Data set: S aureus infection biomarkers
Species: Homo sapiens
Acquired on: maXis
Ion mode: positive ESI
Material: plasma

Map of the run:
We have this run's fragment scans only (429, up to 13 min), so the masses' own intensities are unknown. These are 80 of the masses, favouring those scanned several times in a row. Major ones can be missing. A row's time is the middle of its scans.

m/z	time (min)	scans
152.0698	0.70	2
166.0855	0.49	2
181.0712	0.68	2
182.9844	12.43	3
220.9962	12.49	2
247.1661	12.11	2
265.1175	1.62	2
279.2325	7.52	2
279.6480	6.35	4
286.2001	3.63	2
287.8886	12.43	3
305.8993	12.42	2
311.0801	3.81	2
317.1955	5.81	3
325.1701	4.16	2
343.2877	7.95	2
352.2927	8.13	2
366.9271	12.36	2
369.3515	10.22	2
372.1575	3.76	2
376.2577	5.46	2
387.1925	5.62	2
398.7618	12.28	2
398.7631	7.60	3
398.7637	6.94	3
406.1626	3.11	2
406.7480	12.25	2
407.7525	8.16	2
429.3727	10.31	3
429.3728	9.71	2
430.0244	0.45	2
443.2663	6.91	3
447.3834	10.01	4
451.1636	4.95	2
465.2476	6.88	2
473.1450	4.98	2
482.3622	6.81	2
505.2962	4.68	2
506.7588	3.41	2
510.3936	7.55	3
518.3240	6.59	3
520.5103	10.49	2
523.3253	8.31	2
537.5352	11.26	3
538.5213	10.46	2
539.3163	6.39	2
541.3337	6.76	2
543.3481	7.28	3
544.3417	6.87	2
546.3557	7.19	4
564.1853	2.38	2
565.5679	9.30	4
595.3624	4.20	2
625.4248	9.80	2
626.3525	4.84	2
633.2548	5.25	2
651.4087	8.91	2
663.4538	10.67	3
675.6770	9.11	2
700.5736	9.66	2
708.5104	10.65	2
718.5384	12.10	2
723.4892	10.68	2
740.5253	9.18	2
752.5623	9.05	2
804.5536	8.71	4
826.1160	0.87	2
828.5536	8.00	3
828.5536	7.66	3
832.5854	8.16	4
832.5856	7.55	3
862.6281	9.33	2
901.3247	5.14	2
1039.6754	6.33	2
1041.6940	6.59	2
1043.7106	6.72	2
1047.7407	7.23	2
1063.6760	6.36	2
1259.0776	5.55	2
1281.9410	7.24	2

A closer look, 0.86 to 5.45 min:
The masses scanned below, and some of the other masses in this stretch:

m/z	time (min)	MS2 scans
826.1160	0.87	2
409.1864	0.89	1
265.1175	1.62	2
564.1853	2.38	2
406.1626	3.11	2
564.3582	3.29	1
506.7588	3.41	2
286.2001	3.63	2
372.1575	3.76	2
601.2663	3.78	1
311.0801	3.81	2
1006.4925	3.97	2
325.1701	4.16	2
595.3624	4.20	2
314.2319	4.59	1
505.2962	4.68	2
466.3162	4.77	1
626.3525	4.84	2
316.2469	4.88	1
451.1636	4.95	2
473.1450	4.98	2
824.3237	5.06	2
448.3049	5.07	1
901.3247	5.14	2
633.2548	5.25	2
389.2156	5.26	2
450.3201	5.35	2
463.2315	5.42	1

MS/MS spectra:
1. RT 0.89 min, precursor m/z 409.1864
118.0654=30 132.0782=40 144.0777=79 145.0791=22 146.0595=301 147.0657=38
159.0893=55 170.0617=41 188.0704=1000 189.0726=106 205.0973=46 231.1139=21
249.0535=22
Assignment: Ion formula C22H25N4O4+; adduct and structure open. Likely class: Indoles and derivatives.
Annotated peaks: 205.0973 C11H13N2O2+; 188.0704 C11H10NO2+; 170.0617 C11H8NO+; 146.0595 C9H8NO+

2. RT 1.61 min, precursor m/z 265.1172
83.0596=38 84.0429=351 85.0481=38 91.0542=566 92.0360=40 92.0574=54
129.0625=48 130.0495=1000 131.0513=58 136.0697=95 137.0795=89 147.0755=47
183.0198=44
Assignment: Phenylacetylglutamine, C13H16N2O4, [M+H]+, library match (level 2). SMILES NC(=O)CCC(NC(=O)Cc1ccccc1)C(=O)O.
Annotated peaks: 147.0755 C5H11N2O3+ from *NC(CCC(N)=O)C(=O)O; 130.0495 C5H8NO3+ from *C(CCC(N)=O)C(=O)O; 91.0542 C7H7+ benzyl/tropylium; 84.0429 C4H6NO+; 83.0596 C4H7N2+

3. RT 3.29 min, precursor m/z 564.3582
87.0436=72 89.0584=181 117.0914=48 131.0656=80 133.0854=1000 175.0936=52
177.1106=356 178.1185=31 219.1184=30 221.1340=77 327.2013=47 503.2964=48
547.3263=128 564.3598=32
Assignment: Level 3: C24H50O13 | [M+NH4]+ | dodecaethylene glycol or isomer | OCCOCCOCCOCCOCCOCCOCCOCCOCCOCCOCCOCCO.
Annotated peaks: 564.3598 precursor; 221.1340 C17H17+; 177.1106 C8H17O4+; 133.0854 C6H13O3+; 117.0914 C6H13O2+; 89.0584 C4H9O2+; 87.0436 C4H7O2+

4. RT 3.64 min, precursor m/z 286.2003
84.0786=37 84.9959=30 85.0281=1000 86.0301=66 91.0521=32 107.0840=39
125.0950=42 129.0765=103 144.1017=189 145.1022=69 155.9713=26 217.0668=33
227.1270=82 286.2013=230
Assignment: Lipid: CAR 8:1 (C15H27NO4, [M+H]+). Double-bond position and branching are not determined.
Annotated peaks: 286.2013 precursor; 227.1270 C12H19O4+ (loss of C3H9N); 144.1017 C7H14NO2+; 125.0950 C8H13O+; 85.0281 C4H5O2+

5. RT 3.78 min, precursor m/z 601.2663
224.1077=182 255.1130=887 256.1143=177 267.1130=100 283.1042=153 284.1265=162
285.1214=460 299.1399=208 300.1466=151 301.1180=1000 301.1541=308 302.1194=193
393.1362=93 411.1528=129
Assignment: Likely formula C33H36N4O7 ([M+H]+, ion C33H37N4O7+). Likely class: Tetrapyrroles and derivatives.
Annotated peaks: 411.1528 C22H23N2O6+; 301.1541 C17H21N2O3+; 301.1180 C16H17N2O4+; 267.1130 C16H15N2O2+; 255.1130 C15H15N2O2+; 224.1077 C15H14NO+

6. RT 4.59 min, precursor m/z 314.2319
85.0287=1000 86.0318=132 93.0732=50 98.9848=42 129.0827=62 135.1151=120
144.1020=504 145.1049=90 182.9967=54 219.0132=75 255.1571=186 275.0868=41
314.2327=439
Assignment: Level 3: CAR 10:1 | C17H31NO4 | [M+H]+. The chain is known only by its carbons and double bonds.
Annotated peaks: 314.2327 precursor; 255.1571 C14H23O4+ (loss of C3H9N); 144.1020 C7H14NO2+; 135.1151 C10H15+; 85.0287 C4H5O2+

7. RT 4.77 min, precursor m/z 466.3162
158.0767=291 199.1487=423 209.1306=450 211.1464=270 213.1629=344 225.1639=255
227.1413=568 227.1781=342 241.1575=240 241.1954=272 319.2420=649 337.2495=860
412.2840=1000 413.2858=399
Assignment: Tentative: glycocholic acid (C26H43NO6, [M+H]+), CC(CCC(=O)NCC(=O)O)C1CCC2C3C(O)CC4CC(O)CCC4(C)C3CC(O)C12C, or a close isomer.
Annotated peaks: 412.2840 C26H38NO3+ (loss of 3 H2O); 337.2495 C24H33O+; 319.2420 C24H31+; 241.1954 C18H25+; 227.1781 C17H23+; 227.1413 C16H19O+; 225.1639 C17H21+; 213.1629 C16H21+; 211.1464 C16H19+; 209.1306 C16H17+; 199.1487 C15H19+

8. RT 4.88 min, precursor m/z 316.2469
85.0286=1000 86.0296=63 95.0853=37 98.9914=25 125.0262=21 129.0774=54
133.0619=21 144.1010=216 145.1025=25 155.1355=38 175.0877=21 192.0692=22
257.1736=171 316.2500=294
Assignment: [M+H]+ of CAR 10:0, C17H33NO4 (rule-based lipid annotation).
Annotated peaks: 316.2500 precursor; 257.1736 C14H25O4+ (loss of C3H9N); 144.1010 C7H14NO2+; 85.0286 C4H5O2+

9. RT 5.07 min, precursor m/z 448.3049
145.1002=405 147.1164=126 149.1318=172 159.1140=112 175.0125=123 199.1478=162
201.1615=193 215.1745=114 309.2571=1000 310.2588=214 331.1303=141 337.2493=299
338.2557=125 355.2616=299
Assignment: Ion formula C26H42NO5+; adduct and structure open.
Annotated peaks: 355.2616 C24H35O2+ (loss of C2H7NO3); 337.2493 C24H33O+; 309.2571 C23H33+; 201.1615 C15H21+; 199.1478 C15H19+; 149.1318 C11H17+; 147.1164 C11H15+; 145.1002 C11H13+

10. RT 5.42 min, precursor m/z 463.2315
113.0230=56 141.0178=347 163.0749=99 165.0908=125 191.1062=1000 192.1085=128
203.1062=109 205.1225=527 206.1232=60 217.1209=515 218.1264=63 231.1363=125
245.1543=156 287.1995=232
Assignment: Ion formula C25H35O8+; adduct and structure open.
Annotated peaks: 287.1995 C19H27O2+; 245.1543 C16H21O2+; 231.1363 C15H19O2+; 217.1209 C14H17O2+; 205.1225 C13H17O2+; 203.1062 C13H15O2+; 191.1062 C12H15O2+; 165.0908 C10H13O2+; 163.0749 C10H11O2+; 141.0178 C6H5O4+; 113.0230 C5H5O3+

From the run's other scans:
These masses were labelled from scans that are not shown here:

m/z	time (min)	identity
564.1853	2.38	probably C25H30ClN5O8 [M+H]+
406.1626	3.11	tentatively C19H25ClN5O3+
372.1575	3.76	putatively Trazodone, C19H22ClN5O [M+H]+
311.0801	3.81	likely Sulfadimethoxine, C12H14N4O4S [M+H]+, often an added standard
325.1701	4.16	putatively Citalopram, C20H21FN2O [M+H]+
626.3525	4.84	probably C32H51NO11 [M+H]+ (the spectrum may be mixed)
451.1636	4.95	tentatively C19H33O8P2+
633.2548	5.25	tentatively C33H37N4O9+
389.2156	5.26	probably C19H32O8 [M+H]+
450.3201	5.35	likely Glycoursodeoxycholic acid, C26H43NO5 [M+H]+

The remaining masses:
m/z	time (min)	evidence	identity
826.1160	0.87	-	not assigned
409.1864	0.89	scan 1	C22H25N4O4+
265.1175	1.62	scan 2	putatively Phenylacetylglutamine, C13H16N2O4 [M+H]+
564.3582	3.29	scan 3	tentatively dodecaethylene glycol or an isomer, C24H50O13 [M+NH4]+, usually a lab contaminant
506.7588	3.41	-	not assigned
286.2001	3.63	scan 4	CAR 8:1, C15H27NO4 [M+H]+
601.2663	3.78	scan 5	probably C33H36N4O7 [M+H]+
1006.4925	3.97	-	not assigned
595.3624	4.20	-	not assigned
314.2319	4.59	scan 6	CAR 10:1, C17H31NO4 [M+H]+
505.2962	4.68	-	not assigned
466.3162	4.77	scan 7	tentatively glycocholic acid or an isomer, C26H43NO6 [M+H]+
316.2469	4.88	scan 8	CAR 10:0, C17H33NO4 [M+H]+
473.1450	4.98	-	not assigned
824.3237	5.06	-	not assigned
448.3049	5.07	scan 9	C26H42NO5+
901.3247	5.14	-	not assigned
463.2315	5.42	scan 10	C25H35O8+